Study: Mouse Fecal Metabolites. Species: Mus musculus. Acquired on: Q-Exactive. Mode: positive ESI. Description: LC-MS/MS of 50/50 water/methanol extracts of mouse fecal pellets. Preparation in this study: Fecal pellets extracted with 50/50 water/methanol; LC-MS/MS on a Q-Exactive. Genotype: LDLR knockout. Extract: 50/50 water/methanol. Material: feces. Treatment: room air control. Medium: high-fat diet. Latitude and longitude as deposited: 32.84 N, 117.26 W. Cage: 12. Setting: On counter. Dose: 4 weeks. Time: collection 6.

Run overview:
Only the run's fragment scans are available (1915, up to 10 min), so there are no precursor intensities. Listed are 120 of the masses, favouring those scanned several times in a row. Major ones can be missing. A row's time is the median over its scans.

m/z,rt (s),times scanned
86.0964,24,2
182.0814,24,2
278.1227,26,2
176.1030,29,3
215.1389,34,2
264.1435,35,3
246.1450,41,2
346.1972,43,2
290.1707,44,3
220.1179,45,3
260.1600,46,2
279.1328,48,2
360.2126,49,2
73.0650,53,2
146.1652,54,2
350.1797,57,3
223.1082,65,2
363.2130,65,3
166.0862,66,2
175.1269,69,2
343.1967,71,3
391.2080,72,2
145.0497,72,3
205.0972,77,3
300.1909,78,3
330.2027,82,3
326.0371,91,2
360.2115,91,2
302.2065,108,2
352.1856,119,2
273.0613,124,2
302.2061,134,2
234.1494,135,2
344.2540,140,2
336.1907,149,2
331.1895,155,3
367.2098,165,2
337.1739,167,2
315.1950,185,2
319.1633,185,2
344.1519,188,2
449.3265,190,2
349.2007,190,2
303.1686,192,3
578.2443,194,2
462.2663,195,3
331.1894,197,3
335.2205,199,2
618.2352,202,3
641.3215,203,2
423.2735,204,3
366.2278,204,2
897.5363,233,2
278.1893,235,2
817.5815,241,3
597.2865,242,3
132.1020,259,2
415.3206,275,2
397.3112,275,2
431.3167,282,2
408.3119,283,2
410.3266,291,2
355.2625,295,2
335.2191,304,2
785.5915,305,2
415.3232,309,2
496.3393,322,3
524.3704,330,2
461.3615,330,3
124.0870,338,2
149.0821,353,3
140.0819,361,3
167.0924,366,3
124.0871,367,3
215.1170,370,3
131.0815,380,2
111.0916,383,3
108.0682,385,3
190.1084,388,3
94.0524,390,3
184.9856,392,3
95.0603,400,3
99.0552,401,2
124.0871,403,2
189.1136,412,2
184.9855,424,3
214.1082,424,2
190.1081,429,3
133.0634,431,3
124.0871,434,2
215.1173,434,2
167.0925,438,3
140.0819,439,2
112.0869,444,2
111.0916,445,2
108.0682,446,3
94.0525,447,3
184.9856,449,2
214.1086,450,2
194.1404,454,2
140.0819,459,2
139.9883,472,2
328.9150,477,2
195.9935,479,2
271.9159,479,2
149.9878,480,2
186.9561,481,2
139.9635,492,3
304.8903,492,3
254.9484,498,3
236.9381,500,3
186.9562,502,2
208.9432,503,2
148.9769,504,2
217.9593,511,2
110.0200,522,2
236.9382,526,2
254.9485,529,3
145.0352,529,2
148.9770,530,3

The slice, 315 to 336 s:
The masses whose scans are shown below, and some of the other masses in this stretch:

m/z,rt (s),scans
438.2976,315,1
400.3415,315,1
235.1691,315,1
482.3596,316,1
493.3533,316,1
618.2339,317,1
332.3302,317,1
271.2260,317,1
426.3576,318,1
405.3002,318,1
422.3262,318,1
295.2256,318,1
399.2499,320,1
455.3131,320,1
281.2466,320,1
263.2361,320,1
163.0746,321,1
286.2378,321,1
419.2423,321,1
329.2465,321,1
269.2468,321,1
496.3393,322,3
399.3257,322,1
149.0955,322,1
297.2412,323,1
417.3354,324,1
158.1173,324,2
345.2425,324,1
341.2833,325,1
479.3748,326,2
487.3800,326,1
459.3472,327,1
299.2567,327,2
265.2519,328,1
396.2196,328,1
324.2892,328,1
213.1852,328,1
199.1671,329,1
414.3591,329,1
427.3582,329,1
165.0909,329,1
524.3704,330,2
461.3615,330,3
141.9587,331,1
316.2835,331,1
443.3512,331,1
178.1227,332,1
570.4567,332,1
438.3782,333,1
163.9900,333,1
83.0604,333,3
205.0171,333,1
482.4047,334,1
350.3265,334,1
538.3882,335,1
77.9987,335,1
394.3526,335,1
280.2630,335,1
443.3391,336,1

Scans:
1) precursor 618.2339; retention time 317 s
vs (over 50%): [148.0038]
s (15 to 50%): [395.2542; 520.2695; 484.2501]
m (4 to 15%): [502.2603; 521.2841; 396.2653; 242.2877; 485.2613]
Tentatively 3-Sulfocholyltaurine, CC(CCC(=O)NCCS(=O)(=O)O)C1CCC2C3C(O)CC4CC(OS(=O)(=O)O)CCC4(C)C3CC(O)C12C or a related isomer (C26H45NO10S2, [M+Na]+). Likely class: Steroids and steroid derivatives.
Peak formulas, by exact mass: 520.2695 C26H43NNaO6S+
Chance of each structure for C26H45NO10S2 [M+Na]+: 3-Sulfocholyltaurine, CC(CCC(=O)NCCS(=O)(=O)O)C1CCC2C3C(O)CC4CC(OS(=O)(=O)O)CCC4(C)C3CC(O)C12C: 0.14; CC(CCC(=O)NCCS(=O)(=O)O)C1CCC2C3C(OS(=O)(=O)O)CC4CC(O)CCC4(C)C3CC(O)C12C: 0.09; CC(CCC(=O)NCCS(=O)(=O)O)C1CCC2C3C(OS(=O)(=O)O)C(O)C4CC(O)CCC4(C)C3CCC12C: 0.07; not listed: 0.70

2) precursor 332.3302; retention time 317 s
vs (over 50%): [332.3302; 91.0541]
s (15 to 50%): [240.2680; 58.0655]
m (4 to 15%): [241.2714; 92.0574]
Benzyl-dimethyl-tetradecylammonium, CCCCCCCCCCCCCC[N+](C)(C)Cc1ccccc1 or a close isomer (C23H42N, [M]+). Likely class: Benzene and substituted derivatives.
Peak formulas, by exact mass: 332.3302 C23H42N+ precursor; 240.2680 C16H34N+; 91.0541 C7H7+; 58.0655 C3H8N+

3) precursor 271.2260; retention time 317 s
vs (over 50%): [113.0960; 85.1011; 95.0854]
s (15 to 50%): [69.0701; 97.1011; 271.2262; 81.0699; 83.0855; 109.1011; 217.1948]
Ion C16H31O3+, likely [M+H]+ of C16H30O3; structure open.
Peak formulas, by exact mass: 271.2262 C16H31O3+ precursor; 217.1948 C16H25+; 113.0960 C7H13O+; 109.1011 C8H13+; 97.1011 C7H13+; 95.0854 C7H11+; 85.1011 C6H13+; 83.0855 C6H11+; 81.0699 C6H9+; 69.0701 C5H9+

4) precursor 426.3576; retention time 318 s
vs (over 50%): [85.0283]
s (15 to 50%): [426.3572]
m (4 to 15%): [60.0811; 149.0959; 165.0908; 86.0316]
Composition C25H48NO4+; not identified further. Likely class: Fatty Acyls.
Peak formulas, by exact mass: 426.3572 C25H48NO4+ precursor; 165.0908 C10H13O2+; 149.0959 C10H13O+; 85.0283 C4H5O2+; 60.0811 C3H10N+

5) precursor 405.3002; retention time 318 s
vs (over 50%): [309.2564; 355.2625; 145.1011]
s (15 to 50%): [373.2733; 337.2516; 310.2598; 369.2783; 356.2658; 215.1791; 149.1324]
C25H40O4, seen as [M+H]+. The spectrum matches methyl (3alpha)-3-hydroxy-12-oxocholan-24-oate, COC(=O)CCC(C)C1CCC2C3CCC4CC(O)CCC4(C)C3CC(=O)C12C (MSI level 2). Class: Lipids and lipid-like molecules > Steroids and steroid derivatives.
Peak formulas, by exact mass: 373.2733 C24H37O3+; 369.2783 C25H37O2+; 355.2625 C24H35O2+; 337.2516 C24H33O+; 309.2564 C23H33+; 215.1791 C16H23+; 149.1324 C11H17+; 145.1011 C11H13+

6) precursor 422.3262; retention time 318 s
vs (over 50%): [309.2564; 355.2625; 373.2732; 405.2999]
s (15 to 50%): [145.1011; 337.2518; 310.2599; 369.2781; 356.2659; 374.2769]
Comes out with scan 5, and together they fit one molecule, C25H40O4, as [M+H]+ there and [M+NH4]+ here. methyl (3alpha)-3-hydroxy-12-oxocholan-24-oate, COC(=O)CCC(C)C1CCC2C3CCC4CC(O)CCC4(C)C3CC(=O)C12C or a close isomer (C25H40O4, [M+NH4]+). Likely class: Steroids and steroid derivatives.
Peak formulas, by exact mass: 405.2999 C25H41O4+; 373.2732 C24H37O3+; 369.2781 C25H37O2+; 355.2625 C24H35O2+; 337.2518 C24H33O+; 309.2564 C23H33+; 145.1011 C11H13+
Chance of each structure for C25H40O4 [M+NH4]+: methyl (3alpha)-3-hydroxy-12-oxocholan-24-oate, COC(=O)CCC(C)C1CCC2C3CCC4CC(O)CCC4(C)C3CC(=O)C12C: 0.36; COC1CCC2(C)C(CCC3C2CC(=O)C2(C)C(C(C)CCC(=O)O)CCC32)C1: 0.09; COC(=O)CCC(C)C1CCC2C3CCC4CCCCC4(C)C3C(O)C(=O)C12C: 0.03; not listed: 0.52

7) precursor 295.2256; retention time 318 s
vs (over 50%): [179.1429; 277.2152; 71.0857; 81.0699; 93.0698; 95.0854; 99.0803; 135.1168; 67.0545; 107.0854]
Ion C18H31O3+, likely [M+H]+ of C18H30O3; structure open. Likely class: Fatty Acyls.
Peak formulas, by exact mass: 277.2152 C18H29O2+; 179.1429 C12H19O+; 135.1168 C10H15+; 107.0854 C8H11+; 99.0803 C6H11O+; 95.0854 C7H11+; 93.0698 C7H9+; 81.0699 C6H9+; 71.0857 C5H11+; 67.0545 C5H7+

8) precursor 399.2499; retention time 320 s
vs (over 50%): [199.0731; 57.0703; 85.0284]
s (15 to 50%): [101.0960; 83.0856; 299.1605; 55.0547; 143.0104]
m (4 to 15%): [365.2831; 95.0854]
[M+H]+ of C18H39O7P, probably Tri(butoxyethyl)phosphate, CCCCOCCOP(=O)(OCCOCCCC)OCCOCCCC.
Peak formulas, by exact mass: 299.1605 C12H28O6P+ (piece *OP(=O)(OCCOCCCC)OCCOCCCC); 199.0731 C6H16O5P+; 143.0104 C2H8O5P+; 101.0960 C6H13O+ (piece *CCOCCCC); 95.0854 C7H11+; 85.0284 C4H5O2+; 83.0856 C6H11+; 57.0703 C4H9+ (piece *CCCC); 55.0547 C4H7+
Chance of each structure for C18H39O7P [M+H]+: Tri(butoxyethyl)phosphate, CCCCOCCOP(=O)(OCCOCCCC)OCCOCCCC: 0.85; not listed: 0.15

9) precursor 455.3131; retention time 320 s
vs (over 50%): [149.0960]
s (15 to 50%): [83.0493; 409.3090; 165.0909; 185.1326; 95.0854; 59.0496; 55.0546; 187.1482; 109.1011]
Mass differences fit CH2O2 to 409.3090. Fragments with one fitting formula: 109.1011 C8H13+, 95.0854 C7H11+, 59.0496 C3H7O+, 55.0546 C4H7+. Formula candidates: C24H43N2O6+ 0.31.

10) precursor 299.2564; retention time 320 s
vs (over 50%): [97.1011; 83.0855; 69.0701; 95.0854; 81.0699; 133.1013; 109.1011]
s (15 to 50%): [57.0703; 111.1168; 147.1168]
Composition C18H35O3+; not identified further.
Peak formulas, by exact mass: 147.1168 C11H15+; 133.1013 C10H13+; 111.1168 C8H15+; 109.1011 C8H13+; 97.1011 C7H13+; 95.0854 C7H11+; 83.0855 C6H11+; 81.0699 C6H9+; 69.0701 C5H9+; 57.0703 C4H9+

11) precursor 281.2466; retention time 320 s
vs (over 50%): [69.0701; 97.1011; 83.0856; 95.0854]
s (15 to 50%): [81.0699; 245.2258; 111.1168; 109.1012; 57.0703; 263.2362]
Composition C18H33O2+; not identified further. Likely class: Fatty Acyls.
Peak formulas, by exact mass: 263.2362 C18H31O+; 245.2258 C18H29+; 111.1168 C8H15+; 109.1012 C8H13+; 97.1011 C7H13+; 95.0854 C7H11+; 83.0856 C6H11+; 81.0699 C6H9+; 69.0701 C5H9+; 57.0703 C4H9+

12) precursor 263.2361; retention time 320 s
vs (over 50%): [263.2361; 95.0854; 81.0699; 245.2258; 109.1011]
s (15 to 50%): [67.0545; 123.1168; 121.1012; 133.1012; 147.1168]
Composition C18H31O+; not identified further. Likely class: Fatty Acyls.
Peak formulas, by exact mass: 263.2361 C18H31O+ precursor; 245.2258 C18H29+; 147.1168 C11H15+; 133.1012 C10H13+; 123.1168 C9H15+; 121.1012 C9H13+; 109.1011 C8H13+; 95.0854 C7H11+; 81.0699 C6H9+; 67.0545 C5H7+

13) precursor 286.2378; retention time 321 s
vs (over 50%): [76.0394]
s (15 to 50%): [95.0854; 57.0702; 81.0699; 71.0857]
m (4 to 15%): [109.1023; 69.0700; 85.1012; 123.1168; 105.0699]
C16H31NO3, [M+H]+: Gly-C14:0 or an isomer (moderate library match). C(CCCCCCCCC)CCCC(=O)NCC(=O)O Chain, branch and double-bond positions are not determined. Belongs to Organic acids and derivatives > Carboxylic acids and derivatives.
Peak formulas, by exact mass: 123.1168 C9H15+; 109.1023 C8H13+; 95.0854 C7H11+; 85.1012 C6H13+; 81.0699 C6H9+; 76.0394 C2H6NO2+; 71.0857 C5H11+; 69.0700 C5H9+; 57.0702 C4H9+

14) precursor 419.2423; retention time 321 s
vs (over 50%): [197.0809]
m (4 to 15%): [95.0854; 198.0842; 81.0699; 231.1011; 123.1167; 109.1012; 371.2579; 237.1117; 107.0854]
Ion C24H35O6+, likely [M+H]+ of C24H34O6; structure open. Likely class: Prenol lipids.
Peak formulas, by exact mass: 237.1117 C13H17O4+; 231.1011 C14H15O3+; 197.0809 C10H13O4+; 123.1167 C9H15+; 109.1012 C8H13+; 107.0854 C8H11+; 95.0854 C7H11+; 81.0699 C6H9+
Chance of each structure for C24H34O6 [M+H]+: COC1=C(OC)C(=O)C(CC=C(C)CCC=C(C)CCCC(C)C(=O)O)=C(C)C1=O (in silico): 0.11; not listed: 0.89

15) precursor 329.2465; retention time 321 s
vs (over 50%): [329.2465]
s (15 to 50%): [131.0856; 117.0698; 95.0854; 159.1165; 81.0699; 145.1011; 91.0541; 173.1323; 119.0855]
Composition C22H33O2+; not identified further.
Peak formulas, by exact mass: 329.2465 C22H33O2+ precursor; 173.1323 C13H17+; 159.1165 C12H15+; 145.1011 C11H13+; 131.0856 C10H11+; 119.0855 C9H11+; 117.0698 C9H9+; 95.0854 C7H11+; 91.0541 C7H7+; 81.0699 C6H9+

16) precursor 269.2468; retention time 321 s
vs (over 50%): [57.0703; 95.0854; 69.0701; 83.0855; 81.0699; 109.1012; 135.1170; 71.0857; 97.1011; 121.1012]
Composition C17H33O2+; not identified further. Likely class: Fatty Acyls.
Peak formulas, by exact mass: 135.1170 C10H15+; 121.1012 C9H13+; 109.1012 C8H13+; 97.1011 C7H13+; 95.0854 C7H11+; 83.0855 C6H11+; 81.0699 C6H9+; 71.0857 C5H11+; 69.0701 C5H9+; 57.0703 C4H9+
Chance of each structure for C17H34O3 [M+H-H2O]+: methyl 7-hydroxyhexadecanoate, CCCCCCCCCC(O)CCCCCC(=O)OC: 0.07; methyl 10-hydroxyhexadecanoate, CCCCCCC(O)CCCCCCCCC(=O)OC: 0.07; methyl 8-hydroxyhexadecanoate, CCCCCCCCC(O)CCCCCCC(=O)OC: 0.06; methyl 6-hydroxyhexadecanoate, CCCCCCCCCCC(O)CCCCC(=O)OC: 0.05; methyl 9-hydroxyhexadecanoate, CCCCCCCC(O)CCCCCCCC(=O)OC: 0.03; not listed: 0.72

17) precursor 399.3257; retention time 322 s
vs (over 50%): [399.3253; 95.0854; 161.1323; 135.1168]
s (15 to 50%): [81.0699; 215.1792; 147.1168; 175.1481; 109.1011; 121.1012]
Ion C27H43O2+, likely [M+H-2H2O]+ of C27H46O4; structure open. Likely class: Steroids and steroid derivatives.
Peak formulas, by exact mass: 399.3253 C27H43O2+ precursor; 215.1792 C16H23+; 175.1481 C13H19+; 161.1323 C12H17+; 147.1168 C11H15+; 135.1168 C10H15+; 121.1012 C9H13+; 109.1011 C8H13+; 95.0854 C7H11+; 81.0699 C6H9+
Chance of each structure: 3beta,7beta-Dihydroxy-5beta-cholestan-26-oic acid, CC(CCCC(C)C1CCC2C3C(O)CC4CC(O)CCC4(C)C3CCC12C)C(=O)O as [M+H-2H2O]+: 0.21; 3-hydroxy-5-cholestenoic acid, CC(CCCC(C)C1CCC2C3CC=C4CC(O)CCC4(C)C3CCC12C)C(=O)O as [M+H-H2O]+: 0.20; not listed: 0.59

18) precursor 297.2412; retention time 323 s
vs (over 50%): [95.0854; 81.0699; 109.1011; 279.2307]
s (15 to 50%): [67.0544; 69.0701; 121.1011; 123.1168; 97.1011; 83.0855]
Composition C18H33O3+; not identified further.
Peak formulas, by exact mass: 279.2307 C18H31O2+; 123.1168 C9H15+; 121.1011 C9H13+; 109.1011 C8H13+; 97.1011 C7H13+; 95.0854 C7H11+; 83.0855 C6H11+; 81.0699 C6H9+; 69.0701 C5H9+; 67.0544 C5H7+

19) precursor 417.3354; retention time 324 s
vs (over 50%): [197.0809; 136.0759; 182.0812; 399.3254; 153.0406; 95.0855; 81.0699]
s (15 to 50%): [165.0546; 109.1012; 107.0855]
Comes out with scan 17, and together they fit one molecule, C27H46O4, as [M+H-2H2O]+ there and [M+H-H2O]+ here. So this ion is probably C27H45O3+.
Peak formulas, by exact mass: 399.3254 C27H43O2+; 165.0546 C9H9O3+; 109.1012 C8H13+; 107.0855 C8H11+; 95.0855 C7H11+; 81.0699 C6H9+
Chance of each structure: Calcitriol, C=C1C(=CC=C2CCCC3(C)C2CCC3C(C)CCCC(C)(C)O)CC(O)CC1O as [M+H]+: 0.07; 3-hydroxy-5-cholestenoic acid, CC(CCCC(C)C1CCC2C3CC=C4CC(O)CCC4(C)C3CCC12C)C(=O)O as [M+H]+: 0.06; CC(CCC(O)C(C)C(=O)O)C1CCC2C3CCC4CC(O)CCC4(C)C3CCC12C as [M+H-H2O]+: 0.03; not listed: 0.84

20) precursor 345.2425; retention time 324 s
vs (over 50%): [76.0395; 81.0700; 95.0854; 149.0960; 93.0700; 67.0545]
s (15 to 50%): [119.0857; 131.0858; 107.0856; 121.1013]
Composition C22H33O3+; not identified further.
Peak formulas, by exact mass: 149.0960 C10H13O+; 131.0858 C10H11+; 121.1013 C9H13+; 119.0857 C9H11+; 107.0856 C8H11+; 95.0854 C7H11+; 93.0700 C7H9+; 81.0700 C6H9+; 67.0545 C5H7+

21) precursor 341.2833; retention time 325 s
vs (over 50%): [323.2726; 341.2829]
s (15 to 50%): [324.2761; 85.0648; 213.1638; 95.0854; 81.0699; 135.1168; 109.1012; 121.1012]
Composition C24H37O+; not identified further. Likely class: Steroids and steroid derivatives.
Peak formulas, by exact mass: 341.2829 C24H37O+ precursor; 323.2726 C24H35+; 213.1638 C16H21+; 135.1168 C10H15+; 121.1012 C9H13+; 109.1012 C8H13+; 95.0854 C7H11+; 85.0648 C5H9O+; 81.0699 C6H9+

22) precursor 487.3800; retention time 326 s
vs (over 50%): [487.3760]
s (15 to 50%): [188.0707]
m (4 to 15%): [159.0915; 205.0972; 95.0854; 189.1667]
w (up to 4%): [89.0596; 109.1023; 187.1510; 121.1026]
Fragments with one fitting formula: 159.0915 C10H11N2+, 109.1023 C8H13+, 95.0854 C7H11+, 89.0596 C4H9O2+. Possible markers: 159.0915 (tryptophan immonium), 89.0596 (polyethylene glycol unit).

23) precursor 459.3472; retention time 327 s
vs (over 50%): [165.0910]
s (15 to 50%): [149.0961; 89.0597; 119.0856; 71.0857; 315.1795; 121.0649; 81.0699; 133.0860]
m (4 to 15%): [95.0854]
Ion C29H47O4+, likely [M+H]+ of C29H46O4; structure open. Likely class: Prenol lipids.
Peak formulas, by exact mass: 165.0910 C10H13O2+; 149.0961 C10H13O+; 121.0649 C8H9O+; 119.0856 C9H11+; 95.0854 C7H11+; 81.0699 C6H9+; 71.0857 C5H11+
Chance of each structure for C29H46O4 [M+H]+: CC(=CCCC(C)CCCC(C)CCCC1(C)CCc2c(C)c(O)c(C)c(C)c2O1)C(=O)O (in silico): 0.13; Cc1c(C)c2c(c(C=O)c1O)CCC(C)(C(=O)CCC(C)CCCC(C)CCCC(C)C)O2: 0.04; not listed: 0.83

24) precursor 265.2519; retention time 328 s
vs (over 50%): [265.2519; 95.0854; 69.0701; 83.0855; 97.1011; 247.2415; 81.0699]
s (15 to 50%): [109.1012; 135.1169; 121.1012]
Composition C18H33O+; not identified further. Likely class: Fatty Acyls.
Peak formulas, by exact mass: 265.2519 C18H33O+ precursor; 247.2415 C18H31+; 135.1169 C10H15+; 121.1012 C9H13+; 109.1012 C8H13+; 97.1011 C7H13+; 95.0854 C7H11+; 83.0855 C6H11+; 81.0699 C6H9+; 69.0701 C5H9+

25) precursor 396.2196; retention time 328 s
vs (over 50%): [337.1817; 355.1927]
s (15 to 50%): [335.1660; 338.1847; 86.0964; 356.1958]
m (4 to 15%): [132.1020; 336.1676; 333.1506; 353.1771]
Formula candidates: C21H34NO4S+ 0.71. If right, neutral C21H33NO4S, [M+H]+. Assuming C21H34NO4S+: fragment formulas: 355.1927 C19H31O4S+, 353.1771 C19H29O4S+, 337.1817 C19H29O3S+, 335.1660 C19H27O3S+, 333.1506 C19H25O3S+, 132.1020 C6H14NO2+, 86.0964 C5H12N+.

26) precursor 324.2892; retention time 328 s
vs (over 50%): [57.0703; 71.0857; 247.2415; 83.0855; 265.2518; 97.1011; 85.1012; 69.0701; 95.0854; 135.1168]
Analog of FA 18:1 amide; mass difference +42.0106, +C2H2O. So [M+H]+ of C20H37NO2. Suggests an acetyl group added. The formula is firmer than the structure.
Peak formulas, by exact mass: 265.2518 C18H33O+; 247.2415 C18H31+; 135.1168 C10H15+; 97.1011 C7H13+; 95.0854 C7H11+; 85.1012 C6H13+; 83.0855 C6H11+; 71.0857 C5H11+; 69.0701 C5H9+; 57.0703 C4H9+

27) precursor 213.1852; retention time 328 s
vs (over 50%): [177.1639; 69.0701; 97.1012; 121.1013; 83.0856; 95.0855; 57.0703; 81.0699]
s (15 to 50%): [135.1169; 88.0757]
Composition C13H25O2+; not identified further.
Peak formulas, by exact mass: 177.1639 C13H21+; 135.1169 C10H15+; 97.1012 C7H13+; 95.0855 C7H11+; 83.0856 C6H11+; 81.0699 C6H9+; 69.0701 C5H9+; 57.0703 C4H9+
Chance of each structure: 13-Hydroxytridecanoic acid, O=C(O)CCCCCCCCCCCCO as [M+H-H2O]+: 0.04; delta-Tridecalactone, CCCCCCCCC1CCCC(=O)O1 as [M+H]+: 0.04; 8-hydroxytridecanoic acid, CCCCCC(O)CCCCCCC(=O)O as [M+H-H2O]+: 0.03; not listed: 0.89

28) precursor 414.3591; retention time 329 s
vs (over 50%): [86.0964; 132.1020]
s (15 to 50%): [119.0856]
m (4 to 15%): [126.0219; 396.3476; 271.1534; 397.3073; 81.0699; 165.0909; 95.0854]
Composition C24H48NO4+; not identified further. Likely class: Carboxylic acids and derivatives.
Peak formulas, by exact mass: 396.3476 C24H46NO3+; 165.0909 C10H13O2+; 132.1020 C6H14NO2+; 119.0856 C9H11+; 95.0854 C7H11+; 86.0964 C5H12N+; 81.0699 C6H9+

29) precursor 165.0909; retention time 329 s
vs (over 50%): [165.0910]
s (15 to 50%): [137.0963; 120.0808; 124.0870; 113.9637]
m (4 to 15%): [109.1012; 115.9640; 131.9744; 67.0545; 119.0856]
Mass differences fit CO to 137.0963, CH2O2 to 119.0856. Fragments with one fitting formula: 120.0808 C8H10N+, 119.0856 C9H11+, 109.1012 C8H13+, 67.0545 C5H7+. Possible markers: 120.0808 (phenylalanine immonium).

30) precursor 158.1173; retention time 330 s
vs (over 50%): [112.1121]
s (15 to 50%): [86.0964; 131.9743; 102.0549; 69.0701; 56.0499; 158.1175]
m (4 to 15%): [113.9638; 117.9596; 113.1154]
Ion C8H16NO2+, likely [M+H]+ of C8H15NO2; structure open.
Peak formulas, by exact mass: 158.1175 C8H16NO2+ precursor; 112.1121 C7H14N+; 102.0549 C4H8NO2+; 86.0964 C5H12N+; 69.0701 C5H9+; 56.0499 C3H6N+
Chance of each structure for C8H15NO2 [M+H]+: 2-methyl-4-(2-methylpropyl)-1,3-oxazolidin-5-one, CC(C)CC1NC(C)OC1=O: 0.09; 2-(ethenylamino)-4-methylpentanoic acid, C=CNC(CC(C)C)C(=O)O: 0.05; not listed: 0.86

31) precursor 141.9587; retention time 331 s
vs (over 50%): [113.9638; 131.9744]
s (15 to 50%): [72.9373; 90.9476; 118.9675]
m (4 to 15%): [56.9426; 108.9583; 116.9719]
Likely inorganic or metal-containing ion.

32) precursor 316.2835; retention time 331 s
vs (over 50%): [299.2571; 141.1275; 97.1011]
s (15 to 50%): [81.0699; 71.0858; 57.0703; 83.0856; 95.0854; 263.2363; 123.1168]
Composition C18H38NO3+; not identified further. Likely class: Fatty Acyls.
Peak formulas, by exact mass: 299.2571 C18H35O3+; 263.2363 C18H31O+; 141.1275 C9H17O+; 123.1168 C9H15+; 97.1011 C7H13+; 95.0854 C7H11+; 83.0856 C6H11+; 81.0699 C6H9+; 71.0858 C5H11+; 57.0703 C4H9+

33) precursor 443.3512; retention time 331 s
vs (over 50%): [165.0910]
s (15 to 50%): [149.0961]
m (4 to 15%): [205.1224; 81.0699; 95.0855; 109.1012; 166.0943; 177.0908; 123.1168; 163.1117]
Composition C29H47O3+; not identified further. Likely class: Prenol lipids.
Peak formulas, by exact mass: 205.1224 C13H17O2+; 177.0908 C11H13O2+; 165.0910 C10H13O2+; 163.1117 C11H15O+; 149.0961 C10H13O+; 123.1168 C9H15+; 109.1012 C8H13+; 95.0855 C7H11+; 81.0699 C6H9+

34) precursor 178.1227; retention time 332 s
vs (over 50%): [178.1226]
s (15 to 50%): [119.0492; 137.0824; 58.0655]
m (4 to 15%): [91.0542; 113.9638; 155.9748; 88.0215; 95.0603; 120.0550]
Ion C11H16NO+, likely [M]+ of C11H16NO; structure open.
Peak formulas, by exact mass: 178.1226 C11H16NO+ precursor; 137.0824 C8H11NO+•; 119.0492 C8H7O+; 91.0542 C7H7+; 58.0655 C3H8N+
Chance of each structure for C11H16NO [M]+: (2-formylphenyl)methyl-trimethylazanium, C[N+](C)(C)Cc1ccccc1C=O: 0.34; trimethyl(phenacyl)azanium, C[N+](C)(C)CC(=O)c1ccccc1: 0.18; (3-formylphenyl)methyl-trimethylazanium, C[N+](C)(C)Cc1cccc(C=O)c1: 0.16; (4-formylphenyl)methyl-trimethylazanium, C[N+](C)(C)Cc1ccc(C=O)cc1: 0.05; not listed: 0.27

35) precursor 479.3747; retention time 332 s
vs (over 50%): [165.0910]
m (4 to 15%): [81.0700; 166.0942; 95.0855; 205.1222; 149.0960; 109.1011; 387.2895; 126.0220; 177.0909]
Ion C29H51O5+, likely [M+H]+ of C29H50O5; structure open. Likely class: Prenol lipids.
Peak formulas, by exact mass: 205.1222 C13H17O2+; 177.0909 C11H13O2+; 165.0910 C10H13O2+; 149.0960 C10H13O+; 109.1011 C8H13+; 95.0855 C7H11+; 81.0700 C6H9+

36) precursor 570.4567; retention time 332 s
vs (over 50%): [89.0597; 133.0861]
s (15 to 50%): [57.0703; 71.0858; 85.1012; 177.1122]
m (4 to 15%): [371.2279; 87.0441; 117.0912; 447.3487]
Tentatively CCCCCCCCCCCCCOCCOCCOCCOCCOCCOCCOCCOCCO or a related isomer (C29H60O9, [M+NH4]+). Likely class: Organooxygen compounds.
Peak formulas, by exact mass: 371.2279 C16H35O9+; 177.1122 C8H17O4+; 133.0861 C6H13O3+; 117.0912 C6H13O2+; 89.0597 C4H9O2+; 87.0441 C4H7O2+; 85.1012 C6H13+; 71.0858 C5H11+; 57.0703 C4H9+
Chance of each structure for C29H60O9 [M+NH4]+: CCCCCCCCCCCCCOCCOCCOCCOCCOCCOCCOCCOCCO: 0.41; CC(C)CCCCCCCCCCOCCOCCOCCOCCOCCOCCOCCOCCO: 0.10; not listed: 0.49

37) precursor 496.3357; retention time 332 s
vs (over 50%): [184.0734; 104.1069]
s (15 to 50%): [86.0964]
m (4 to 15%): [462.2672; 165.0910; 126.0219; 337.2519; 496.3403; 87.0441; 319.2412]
[M+H]+ of C24H50NO7P. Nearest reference: LPC 16:0; the fit is partial. The spectrum gives chain length, not branching or attachment site. Belongs to lysophosphatidylcholine.
Peak formulas, by exact mass: 496.3403 C24H51NO7P+ precursor; 184.0734 C5H15NO4P+; 104.1069 C5H14NO+; 86.0964 C5H12N+

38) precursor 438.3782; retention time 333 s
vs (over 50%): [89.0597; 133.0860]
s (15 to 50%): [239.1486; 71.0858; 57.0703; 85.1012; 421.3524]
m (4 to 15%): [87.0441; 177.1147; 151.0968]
Ion C23H52NO6+, likely [M+NH4]+ of C23H48O6; structure open. Likely class: Organooxygen compounds.
Peak formulas, by exact mass: 421.3524 C23H49O6+; 239.1486 C10H23O6+; 151.0968 C6H15O4+; 87.0441 C4H7O2+; 85.1012 C6H13+; 71.0858 C5H11+; 57.0703 C4H9+

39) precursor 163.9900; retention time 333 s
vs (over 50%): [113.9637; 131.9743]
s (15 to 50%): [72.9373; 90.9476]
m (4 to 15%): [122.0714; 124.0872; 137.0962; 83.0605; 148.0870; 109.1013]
Reads as iron adduct ion (FeC5H6N3+).

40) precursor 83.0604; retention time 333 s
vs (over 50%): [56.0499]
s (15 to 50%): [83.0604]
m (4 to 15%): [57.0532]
Ion C4H7N2+, likely [M+H]+ of C4H6N2; structure open.
Peak formulas, by exact mass: 83.0604 C4H7N2+ precursor; 56.0499 C3H6N+
Chance of each structure for C4H6N2 [M+H]+: Fomepizole, Cc1cn[nH]c1: 0.39; 4-methylimidazole, Cc1cnc[nH]1: 0.09; not listed: 0.52

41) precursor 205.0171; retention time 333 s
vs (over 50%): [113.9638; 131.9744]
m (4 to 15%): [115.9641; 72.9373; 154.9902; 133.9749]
Likely inorganic or metal-containing ion.

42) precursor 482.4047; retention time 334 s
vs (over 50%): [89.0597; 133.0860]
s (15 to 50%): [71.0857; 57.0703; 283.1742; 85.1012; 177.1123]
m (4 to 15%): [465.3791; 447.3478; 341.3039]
Ion C25H56NO7+, likely [M+NH4]+ of C25H52O7; structure open. Likely class: Organooxygen compounds.
Peak formulas, by exact mass: 465.3791 C25H53O7+; 283.1742 C12H27O7+; 85.1012 C6H13+; 71.0857 C5H11+; 57.0703 C4H9+

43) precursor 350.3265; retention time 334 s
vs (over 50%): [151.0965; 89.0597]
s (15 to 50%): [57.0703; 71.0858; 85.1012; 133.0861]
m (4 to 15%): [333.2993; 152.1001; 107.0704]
Tentatively 2-[2-(2-tridecoxyethoxy)ethoxy]ethanol, CCCCCCCCCCCCCOCCOCCOCCO or a related isomer (C19H40O4, [M+NH4]+). Likely class: Organooxygen compounds.
Peak formulas, by exact mass: 333.2993 C19H41O4+; 151.0965 C6H15O4+; 107.0704 C4H11O3+; 85.1012 C6H13+; 71.0858 C5H11+; 57.0703 C4H9+

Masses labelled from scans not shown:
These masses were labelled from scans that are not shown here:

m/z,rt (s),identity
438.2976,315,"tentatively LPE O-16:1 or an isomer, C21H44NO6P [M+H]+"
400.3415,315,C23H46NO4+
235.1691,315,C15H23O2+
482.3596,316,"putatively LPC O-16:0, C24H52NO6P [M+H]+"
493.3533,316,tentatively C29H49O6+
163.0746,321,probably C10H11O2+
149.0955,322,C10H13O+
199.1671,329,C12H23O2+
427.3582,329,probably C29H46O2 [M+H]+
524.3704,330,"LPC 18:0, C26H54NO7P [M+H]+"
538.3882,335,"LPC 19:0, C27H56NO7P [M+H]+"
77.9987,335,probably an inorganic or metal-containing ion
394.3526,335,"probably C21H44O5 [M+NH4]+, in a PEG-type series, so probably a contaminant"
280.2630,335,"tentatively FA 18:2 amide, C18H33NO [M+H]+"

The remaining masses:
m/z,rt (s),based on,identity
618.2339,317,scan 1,"tentatively 3-Sulfocholyltaurine or an isomer, C26H45NO10S2 [M+Na]+"
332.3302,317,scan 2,"Benzyl-dimethyl-tetradecylammonium or an isomer, C23H42N [M]+, usually a lab contaminant"
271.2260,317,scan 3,probably C16H30O3 [M+H]+
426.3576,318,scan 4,C25H48NO4+
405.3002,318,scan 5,"putatively methyl (3alpha)-3-hydroxy-12-oxocholan-24-oate, C25H40O4 [M+H]+"
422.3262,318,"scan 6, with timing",probably [M+NH4]+ of the molecule that gives 405.3002 (C25H40O4)
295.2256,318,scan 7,probably C18H30O3 [M+H]+
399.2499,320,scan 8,"likely Tri(butoxyethyl)phosphate, C18H39O7P [M+H]+, usually a lab contaminant"
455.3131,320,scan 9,unassigned
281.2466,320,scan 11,C18H33O2+
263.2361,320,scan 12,C18H31O+
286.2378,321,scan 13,"tentatively Gly-C14:0 or an isomer, C16H31NO3 [M+H]+"
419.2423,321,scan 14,probably C24H34O6 [M+H]+
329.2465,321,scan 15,C22H33O2+
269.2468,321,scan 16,C17H33O2+
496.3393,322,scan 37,"tentatively LPC 16:0 or an isomer, C24H50NO7P [M+H]+"
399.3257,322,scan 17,probably C27H46O4 [M+H-2H2O]+
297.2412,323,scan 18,C18H33O3+
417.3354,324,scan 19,C27H45O3+
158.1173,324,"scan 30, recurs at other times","probably C8H15NO2 [M+H]+ (perhaps background, or a peak's tail)"
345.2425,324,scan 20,C22H33O3+
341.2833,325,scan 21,C24H37O+
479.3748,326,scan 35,probably C29H50O5 [M+H]+
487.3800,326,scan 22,unassigned
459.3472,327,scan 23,probably C29H46O4 [M+H]+
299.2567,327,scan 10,C18H35O3+
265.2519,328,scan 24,C18H33O+
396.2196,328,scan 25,unassigned
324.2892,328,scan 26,probably C20H37NO2 [M+H]+
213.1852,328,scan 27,C13H25O2+
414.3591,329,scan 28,C24H48NO4+
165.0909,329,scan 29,unassigned
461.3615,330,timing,probably [M+H-H2O]+ of the molecule that gives 479.3748 (C29H50O5)
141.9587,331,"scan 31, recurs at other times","probably an inorganic or metal-containing ion (perhaps background, or a peak's tail)"
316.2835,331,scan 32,C18H38NO3+
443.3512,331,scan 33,C29H47O3+
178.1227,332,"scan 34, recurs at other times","probably C11H16NO [M]+ (perhaps background, or a peak's tail)"
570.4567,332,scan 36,"tentatively CCCCCCCCCCCCCOCCOCCOCCOCCOCCOCCOCCOCCO or an isomer, C29H60O9 [M+NH4]+, usually a lab contaminant"
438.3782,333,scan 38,"probably C23H48O6 [M+NH4]+, in a PEG-type series, so probably a contaminant"
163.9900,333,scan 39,probably an iron adduct ion
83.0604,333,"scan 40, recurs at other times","probably C4H6N2 [M+H]+ (perhaps background, or a peak's tail)"
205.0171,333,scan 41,probably an inorganic or metal-containing ion
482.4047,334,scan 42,"probably C25H52O7 [M+NH4]+, in a PEG-type series, so probably a contaminant"
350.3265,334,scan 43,"tentatively 2-[2-(2-tridecoxyethoxy)ethoxy]ethanol or an isomer, C19H40O4 [M+NH4]+, usually a lab contaminant"
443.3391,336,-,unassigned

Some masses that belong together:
- At 318 s, 2 masses probably come from one molecule, putatively methyl (3alpha)-3-hydroxy-12-oxocholan-24-oate (C25H40O4): 405.3002 [M+H]+ and 422.3262 [M+NH4]+.
- At 326 s, 2 masses probably come from one molecule, C29H50O5: 479.3748 [M+H]+ and 461.3615 [M+H-H2O]+.